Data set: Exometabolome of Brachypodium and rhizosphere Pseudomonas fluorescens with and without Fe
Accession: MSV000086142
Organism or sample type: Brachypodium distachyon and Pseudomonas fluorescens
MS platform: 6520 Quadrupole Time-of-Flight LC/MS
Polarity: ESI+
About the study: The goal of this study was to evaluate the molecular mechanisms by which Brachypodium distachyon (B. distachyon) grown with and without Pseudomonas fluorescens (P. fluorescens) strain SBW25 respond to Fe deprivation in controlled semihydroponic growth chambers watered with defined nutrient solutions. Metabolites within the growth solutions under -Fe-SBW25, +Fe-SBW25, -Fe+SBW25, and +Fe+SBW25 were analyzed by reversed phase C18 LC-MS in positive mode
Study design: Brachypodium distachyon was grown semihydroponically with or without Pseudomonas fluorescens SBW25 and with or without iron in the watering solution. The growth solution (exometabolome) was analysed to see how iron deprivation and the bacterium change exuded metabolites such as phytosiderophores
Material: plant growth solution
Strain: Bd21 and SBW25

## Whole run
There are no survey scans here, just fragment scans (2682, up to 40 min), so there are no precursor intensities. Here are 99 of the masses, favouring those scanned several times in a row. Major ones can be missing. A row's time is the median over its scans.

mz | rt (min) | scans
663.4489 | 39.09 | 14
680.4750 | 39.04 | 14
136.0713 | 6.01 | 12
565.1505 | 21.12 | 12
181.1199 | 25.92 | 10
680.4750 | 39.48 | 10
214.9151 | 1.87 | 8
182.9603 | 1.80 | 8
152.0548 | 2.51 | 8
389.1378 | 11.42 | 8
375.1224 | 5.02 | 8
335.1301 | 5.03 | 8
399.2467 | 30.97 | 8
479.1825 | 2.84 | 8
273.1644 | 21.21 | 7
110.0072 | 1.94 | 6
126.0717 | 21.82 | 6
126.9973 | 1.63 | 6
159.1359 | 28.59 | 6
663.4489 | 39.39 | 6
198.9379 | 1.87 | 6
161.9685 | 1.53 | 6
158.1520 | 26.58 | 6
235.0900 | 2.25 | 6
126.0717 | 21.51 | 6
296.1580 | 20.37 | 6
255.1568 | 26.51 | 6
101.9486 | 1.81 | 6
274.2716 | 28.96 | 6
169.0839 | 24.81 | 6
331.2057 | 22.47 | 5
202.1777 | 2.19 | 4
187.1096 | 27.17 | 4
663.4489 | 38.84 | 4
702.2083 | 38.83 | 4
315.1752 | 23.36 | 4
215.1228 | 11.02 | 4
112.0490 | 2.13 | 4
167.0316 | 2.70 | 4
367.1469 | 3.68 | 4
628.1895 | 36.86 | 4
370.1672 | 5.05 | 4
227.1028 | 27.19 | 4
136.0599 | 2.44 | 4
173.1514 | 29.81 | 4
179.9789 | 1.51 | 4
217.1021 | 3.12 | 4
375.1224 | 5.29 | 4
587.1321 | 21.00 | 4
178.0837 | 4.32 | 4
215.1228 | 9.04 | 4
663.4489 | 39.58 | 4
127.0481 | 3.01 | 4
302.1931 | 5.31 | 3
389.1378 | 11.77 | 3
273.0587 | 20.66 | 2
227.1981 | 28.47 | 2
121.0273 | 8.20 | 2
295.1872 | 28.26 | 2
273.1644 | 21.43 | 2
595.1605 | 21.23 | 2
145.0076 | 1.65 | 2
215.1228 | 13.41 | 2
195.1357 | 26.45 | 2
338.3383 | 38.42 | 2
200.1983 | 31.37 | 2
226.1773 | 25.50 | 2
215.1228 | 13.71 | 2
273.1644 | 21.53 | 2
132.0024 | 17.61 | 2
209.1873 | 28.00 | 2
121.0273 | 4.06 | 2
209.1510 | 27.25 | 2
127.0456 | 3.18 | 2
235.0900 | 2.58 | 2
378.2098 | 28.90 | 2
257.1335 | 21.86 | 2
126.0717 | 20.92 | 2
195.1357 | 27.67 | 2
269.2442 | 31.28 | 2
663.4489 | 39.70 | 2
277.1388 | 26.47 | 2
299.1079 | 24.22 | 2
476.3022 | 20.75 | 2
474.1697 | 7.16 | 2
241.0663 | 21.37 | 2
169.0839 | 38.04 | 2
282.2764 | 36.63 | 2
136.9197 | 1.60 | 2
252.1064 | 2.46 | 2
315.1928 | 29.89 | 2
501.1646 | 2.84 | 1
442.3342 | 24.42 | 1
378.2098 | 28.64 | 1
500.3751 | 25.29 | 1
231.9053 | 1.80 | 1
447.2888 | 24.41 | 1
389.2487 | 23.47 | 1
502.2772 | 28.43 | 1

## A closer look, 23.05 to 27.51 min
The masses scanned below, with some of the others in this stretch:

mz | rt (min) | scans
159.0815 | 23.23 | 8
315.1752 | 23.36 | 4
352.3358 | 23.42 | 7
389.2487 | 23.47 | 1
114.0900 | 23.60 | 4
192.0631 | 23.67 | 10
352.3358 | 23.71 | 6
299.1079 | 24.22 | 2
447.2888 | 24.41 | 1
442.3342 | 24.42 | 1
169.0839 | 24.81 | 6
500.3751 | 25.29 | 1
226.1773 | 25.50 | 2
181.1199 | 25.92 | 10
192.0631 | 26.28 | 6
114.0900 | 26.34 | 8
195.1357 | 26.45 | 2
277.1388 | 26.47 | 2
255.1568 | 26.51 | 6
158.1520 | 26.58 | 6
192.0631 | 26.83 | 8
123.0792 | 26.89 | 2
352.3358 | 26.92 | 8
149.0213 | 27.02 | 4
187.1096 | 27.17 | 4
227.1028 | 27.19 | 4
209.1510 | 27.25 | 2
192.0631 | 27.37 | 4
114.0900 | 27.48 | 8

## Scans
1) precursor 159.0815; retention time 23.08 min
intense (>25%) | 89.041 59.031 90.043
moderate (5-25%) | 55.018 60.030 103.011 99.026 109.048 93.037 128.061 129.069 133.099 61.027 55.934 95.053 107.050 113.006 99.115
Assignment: Low-mass fragments fit 99.115 C7H15+, 55.018 C3H3O+.

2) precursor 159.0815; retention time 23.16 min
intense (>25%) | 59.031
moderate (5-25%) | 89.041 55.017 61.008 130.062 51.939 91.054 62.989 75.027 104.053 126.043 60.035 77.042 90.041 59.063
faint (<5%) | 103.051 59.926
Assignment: Low-mass fragments fit 91.054 C7H7+, 55.017 C3H3O+.

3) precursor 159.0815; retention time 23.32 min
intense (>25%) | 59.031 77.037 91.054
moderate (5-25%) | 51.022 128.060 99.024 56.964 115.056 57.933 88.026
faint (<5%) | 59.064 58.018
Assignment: Low-mass fragments fit 91.054 C7H7+.

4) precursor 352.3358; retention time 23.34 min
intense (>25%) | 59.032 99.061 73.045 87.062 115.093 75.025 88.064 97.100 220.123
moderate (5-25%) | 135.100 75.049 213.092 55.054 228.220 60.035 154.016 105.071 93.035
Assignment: Low-mass fragments fit 135.100 C6H15O3+, 97.100 C7H13+, 55.054 C4H7+.

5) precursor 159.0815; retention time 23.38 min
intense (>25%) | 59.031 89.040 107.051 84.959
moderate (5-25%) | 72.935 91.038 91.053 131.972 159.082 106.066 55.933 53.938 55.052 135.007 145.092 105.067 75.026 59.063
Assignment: No confident match or formula.

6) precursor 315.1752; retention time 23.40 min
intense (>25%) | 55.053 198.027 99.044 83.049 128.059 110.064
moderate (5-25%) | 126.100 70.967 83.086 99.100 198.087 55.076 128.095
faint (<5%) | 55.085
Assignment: Low-mass fragments fit 99.044 C5H7O2+, 55.053 C4H7+.

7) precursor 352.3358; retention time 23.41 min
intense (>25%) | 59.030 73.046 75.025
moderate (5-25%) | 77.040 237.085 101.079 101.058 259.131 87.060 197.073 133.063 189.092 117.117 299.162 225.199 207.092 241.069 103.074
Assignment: Not annotated.

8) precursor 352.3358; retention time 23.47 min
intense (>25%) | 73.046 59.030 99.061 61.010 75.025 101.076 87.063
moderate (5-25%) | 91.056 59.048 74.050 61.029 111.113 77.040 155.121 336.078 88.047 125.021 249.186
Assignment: Low-mass fragments fit 61.029 C2H5O2+, 59.048 C3H7O+.

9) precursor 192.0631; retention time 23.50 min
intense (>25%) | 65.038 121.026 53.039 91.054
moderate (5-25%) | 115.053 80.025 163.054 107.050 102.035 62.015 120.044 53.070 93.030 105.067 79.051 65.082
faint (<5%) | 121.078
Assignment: Ion formula probably C10H10NO3+. This scan alone may not settle the call.
Assigned peaks: 115.053 = C9H7+ (loss of CH3NO3); 91.054 = C7H7+; 80.025 = C5H4O+•; 65.038 = C5H5+; 53.039 = C4H5+

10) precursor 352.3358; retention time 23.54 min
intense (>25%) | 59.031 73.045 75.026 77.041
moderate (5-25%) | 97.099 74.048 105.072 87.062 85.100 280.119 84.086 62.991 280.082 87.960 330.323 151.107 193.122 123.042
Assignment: Low-mass fragments fit 97.099 C7H13+, 85.100 C6H13+.

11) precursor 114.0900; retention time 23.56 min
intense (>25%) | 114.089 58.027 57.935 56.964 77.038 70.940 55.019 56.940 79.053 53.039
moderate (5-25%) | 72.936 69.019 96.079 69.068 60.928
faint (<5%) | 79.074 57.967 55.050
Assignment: Composition C6H12NO+; not identified further. This scan alone may not settle the call. Some main peaks are unassigned, so the spectrum may be mixed.

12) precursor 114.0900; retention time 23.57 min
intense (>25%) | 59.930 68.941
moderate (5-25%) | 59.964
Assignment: Composition C6H12NO+; not identified further. This scan alone may not settle the call. Some main peaks are unassigned, so the spectrum may be mixed.

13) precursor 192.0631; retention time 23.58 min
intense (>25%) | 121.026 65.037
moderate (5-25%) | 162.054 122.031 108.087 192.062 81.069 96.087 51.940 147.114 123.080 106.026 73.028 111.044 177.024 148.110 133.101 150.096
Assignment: Ion formula probably C10H10NO3+. This scan alone may not settle the call. Some main peaks are unassigned, so the spectrum may be mixed.

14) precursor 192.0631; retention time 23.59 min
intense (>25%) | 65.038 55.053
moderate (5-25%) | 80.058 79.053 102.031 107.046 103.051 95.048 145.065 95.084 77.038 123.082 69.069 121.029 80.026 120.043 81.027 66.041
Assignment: Ion formula probably C10H10NO3+. This scan alone may not settle the call.
Assigned peaks: 120.043 = C7H6NO+ (loss of C3H4O2); 95.048 = C6H7O+ (loss of C4H3NO2); 79.053 = C6H7+; 77.038 = C6H5+; 65.038 = C5H5+; 55.053 = C4H7+

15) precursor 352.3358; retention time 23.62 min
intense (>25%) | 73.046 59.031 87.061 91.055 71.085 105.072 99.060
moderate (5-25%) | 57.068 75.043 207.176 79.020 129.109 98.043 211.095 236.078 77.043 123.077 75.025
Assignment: Low-mass fragments fit 75.043 C3H7O2+, 71.085 C5H11+, 57.068 C4H9+.

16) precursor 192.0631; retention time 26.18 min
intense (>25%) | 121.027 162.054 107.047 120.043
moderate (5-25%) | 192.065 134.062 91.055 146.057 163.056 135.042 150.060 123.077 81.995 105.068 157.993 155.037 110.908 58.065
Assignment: Ion formula probably C10H10NO3+.
Assigned peaks: 192.065 = C10H10NO3+ precursor; 162.054 = C9H8NO2+ (loss of CH2O); 135.042 = C8H7O2+ (loss of C2H3NO); 121.027 = C7H5O2+ (loss of C3H5NO); 120.043 = C7H6NO+ (loss of C3H4O2); 107.047 = C7H7O+ (loss of C3H3NO2)

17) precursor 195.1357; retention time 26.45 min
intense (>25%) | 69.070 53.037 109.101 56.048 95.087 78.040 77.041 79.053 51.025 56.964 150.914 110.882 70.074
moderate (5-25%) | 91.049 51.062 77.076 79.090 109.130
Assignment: Ion formula probably C12H19O2+. Some main peaks are unassigned, so the spectrum may be mixed.

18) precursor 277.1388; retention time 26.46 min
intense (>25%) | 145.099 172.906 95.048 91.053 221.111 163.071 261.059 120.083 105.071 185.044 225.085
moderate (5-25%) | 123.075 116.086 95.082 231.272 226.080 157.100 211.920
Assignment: Ion formula probably C14H22NaO4+.

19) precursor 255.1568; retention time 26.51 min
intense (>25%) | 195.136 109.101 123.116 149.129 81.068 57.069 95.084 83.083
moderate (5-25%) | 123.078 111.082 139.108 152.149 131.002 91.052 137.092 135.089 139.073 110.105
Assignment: Ion formula probably C14H23O4+. Some main peaks are unassigned, so the spectrum may be mixed.

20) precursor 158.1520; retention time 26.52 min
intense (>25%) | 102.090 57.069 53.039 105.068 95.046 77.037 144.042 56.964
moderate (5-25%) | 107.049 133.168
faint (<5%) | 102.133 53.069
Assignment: Ion formula probably C9H20NO+. This scan alone may not settle the call.
Ranked candidates for C9H19NO [M+H]+: N,N-dibutylformamide, CCCCN(C=O)CCCC (12%); other (88%)
Assigned peaks: 102.090 = C5H12NO+ (loss of C4H8); 57.069 = C4H9+; 53.039 = C4H5+

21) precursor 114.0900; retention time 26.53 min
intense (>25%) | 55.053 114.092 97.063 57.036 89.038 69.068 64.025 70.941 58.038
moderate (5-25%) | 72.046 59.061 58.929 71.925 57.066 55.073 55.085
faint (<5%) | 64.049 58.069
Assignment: Composition C6H12NO+; not identified further.

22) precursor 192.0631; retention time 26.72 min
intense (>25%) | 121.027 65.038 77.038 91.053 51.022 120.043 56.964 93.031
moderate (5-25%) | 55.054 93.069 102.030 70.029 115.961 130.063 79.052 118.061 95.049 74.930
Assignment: Ion formula probably C10H10NO3+.
Assigned peaks: 130.063 = C9H8N+ (loss of CH2O3); 121.027 = C7H5O2+ (loss of C3H5NO); 120.043 = C7H6NO+ (loss of C3H4O2); 95.049 = C6H7O+ (loss of C4H3NO2); 93.069 = C7H9+ (loss of C3HNO3); 91.053 = C7H7+; 77.038 = C6H5+; 70.029 = C3H4NO+; 65.038 = C5H5+; 55.054 = C4H7+; 51.022 = C4H3+

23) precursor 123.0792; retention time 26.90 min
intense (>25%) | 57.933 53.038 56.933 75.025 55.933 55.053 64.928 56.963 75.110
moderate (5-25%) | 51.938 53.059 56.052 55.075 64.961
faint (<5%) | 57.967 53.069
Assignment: Ion C8H11O+, likely [M+H]+ of C8H10O; structure open. Some main peaks are unassigned, so the spectrum may be mixed.

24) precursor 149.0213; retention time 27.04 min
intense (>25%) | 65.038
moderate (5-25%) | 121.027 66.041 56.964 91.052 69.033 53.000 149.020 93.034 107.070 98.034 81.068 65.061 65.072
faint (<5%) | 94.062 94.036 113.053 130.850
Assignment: Ion formula probably C8H5O3+.
Assigned peaks: 121.027 = C7H5O2+ (loss of CO); 65.038 = C5H5+ (loss of C3O3)

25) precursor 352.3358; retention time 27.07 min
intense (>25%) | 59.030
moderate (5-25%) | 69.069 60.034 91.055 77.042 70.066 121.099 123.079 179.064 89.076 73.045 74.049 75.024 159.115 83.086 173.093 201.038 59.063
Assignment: Low-mass fragments fit 69.069 C5H9+.

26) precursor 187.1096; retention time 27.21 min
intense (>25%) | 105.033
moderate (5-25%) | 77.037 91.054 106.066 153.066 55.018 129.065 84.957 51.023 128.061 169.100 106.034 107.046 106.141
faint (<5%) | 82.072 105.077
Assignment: Ion C13H15O+, likely [M+H]+ of C13H14O; structure open.
Assigned peaks: 169.100 = C13H13+ (loss of H2O); 105.033 = C7H5O+ (loss of C6H10); 91.054 = C7H7+ (loss of C6H8O); 77.037 = C6H5+; 55.018 = C3H3O+; 51.023 = C4H3+

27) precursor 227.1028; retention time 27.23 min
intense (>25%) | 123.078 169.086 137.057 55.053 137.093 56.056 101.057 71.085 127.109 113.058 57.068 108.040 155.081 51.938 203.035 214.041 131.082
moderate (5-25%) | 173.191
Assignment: Ion formula probably C13H16NaO2+.

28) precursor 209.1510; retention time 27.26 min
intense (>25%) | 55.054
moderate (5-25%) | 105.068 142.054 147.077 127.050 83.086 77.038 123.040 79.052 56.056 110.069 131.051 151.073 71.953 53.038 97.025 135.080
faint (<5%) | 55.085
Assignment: Ion formula probably C13H21O2+.
Assigned peaks: 135.080 = C9H11O+ (loss of C4H10O); 83.086 = C6H11+; 79.052 = C6H7+; 77.038 = C6H5+; 55.054 = C4H7+; 53.038 = C4H5+

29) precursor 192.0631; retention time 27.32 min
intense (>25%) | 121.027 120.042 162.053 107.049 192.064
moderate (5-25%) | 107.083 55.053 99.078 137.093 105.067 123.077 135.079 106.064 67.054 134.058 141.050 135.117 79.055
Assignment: Ion C10H10NO3+, likely [M+H]+ of C10H9NO3; structure open. This scan alone may not settle the call.
Assigned peaks: 192.064 = C10H10NO3+ precursor; 162.053 = C9H8NO2+ (loss of CH2O); 121.027 = C7H5O2+ (loss of C3H5NO); 107.049 = C7H7O+ (loss of C3H3NO2); 106.064 = C7H8N+ (loss of C3H2O3); 67.054 = C5H7+; 55.053 = C4H7+

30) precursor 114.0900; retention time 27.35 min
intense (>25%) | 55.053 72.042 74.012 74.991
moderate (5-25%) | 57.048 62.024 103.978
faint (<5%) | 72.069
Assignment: Ion formula probably C6H12NO+. Some main peaks are unassigned, so the spectrum may be mixed.

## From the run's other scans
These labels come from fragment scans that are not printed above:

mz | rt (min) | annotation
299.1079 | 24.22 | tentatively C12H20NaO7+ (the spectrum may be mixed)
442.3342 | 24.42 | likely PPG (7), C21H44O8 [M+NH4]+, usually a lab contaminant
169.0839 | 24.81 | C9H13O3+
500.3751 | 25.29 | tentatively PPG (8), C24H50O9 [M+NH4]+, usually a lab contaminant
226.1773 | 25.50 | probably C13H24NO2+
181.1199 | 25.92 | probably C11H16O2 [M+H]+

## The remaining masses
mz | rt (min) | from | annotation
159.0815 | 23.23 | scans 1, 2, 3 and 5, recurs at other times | no label (perhaps background, or a peak's tail)
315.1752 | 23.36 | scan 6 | no label
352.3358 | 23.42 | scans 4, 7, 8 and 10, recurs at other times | no label (perhaps background, or a peak's tail)
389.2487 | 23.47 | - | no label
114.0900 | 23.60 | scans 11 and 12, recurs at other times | probably C6H12NO+ (the spectrum may be mixed) (perhaps background, or a peak's tail)
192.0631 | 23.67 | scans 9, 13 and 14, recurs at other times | tentatively C10H10NO3+ (perhaps background, or a peak's tail)
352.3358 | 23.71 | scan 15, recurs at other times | no label (perhaps background, or a peak's tail)
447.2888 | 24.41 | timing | probably [M+Na]+ of the molecule that gives 442.3342 (likely PPG (7)), usually a lab contaminant
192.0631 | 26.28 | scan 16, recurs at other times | tentatively C10H10NO3+ (perhaps background, or a peak's tail)
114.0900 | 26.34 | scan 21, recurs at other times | probably C6H12NO+ (perhaps background, or a peak's tail)
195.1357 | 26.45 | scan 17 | tentatively C12H19O2+ (the spectrum may be mixed)
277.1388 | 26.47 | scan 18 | tentatively C14H22NaO4+
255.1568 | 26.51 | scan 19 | tentatively C14H23O4+ (the spectrum may be mixed)
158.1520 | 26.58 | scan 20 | tentatively C9H20NO+
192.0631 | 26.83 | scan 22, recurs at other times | tentatively C10H10NO3+ (perhaps background, or a peak's tail)
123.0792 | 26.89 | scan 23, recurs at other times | probably C8H10O [M+H]+ (the spectrum may be mixed) (perhaps background, or a peak's tail)
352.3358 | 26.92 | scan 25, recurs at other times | no label (perhaps background, or a peak's tail)
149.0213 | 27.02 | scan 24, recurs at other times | tentatively C8H5O3+ (perhaps background, or a peak's tail)
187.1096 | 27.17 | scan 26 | probably C13H14O [M+H]+
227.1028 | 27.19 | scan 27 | tentatively C13H16NaO2+
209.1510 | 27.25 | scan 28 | tentatively C13H21O2+
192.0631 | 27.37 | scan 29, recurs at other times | probably C10H9NO3 [M+H]+ (perhaps background, or a peak's tail)
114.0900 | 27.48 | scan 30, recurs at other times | tentatively C6H12NO+ (the spectrum may be mixed) (perhaps background, or a peak's tail)

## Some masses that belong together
- At 24.42 min, 2 masses probably come from one molecule, likely PPG (7) (C21H44O8), usually a lab contaminant: 442.3342 [M+NH4]+ and 447.2888 [M+Na]+.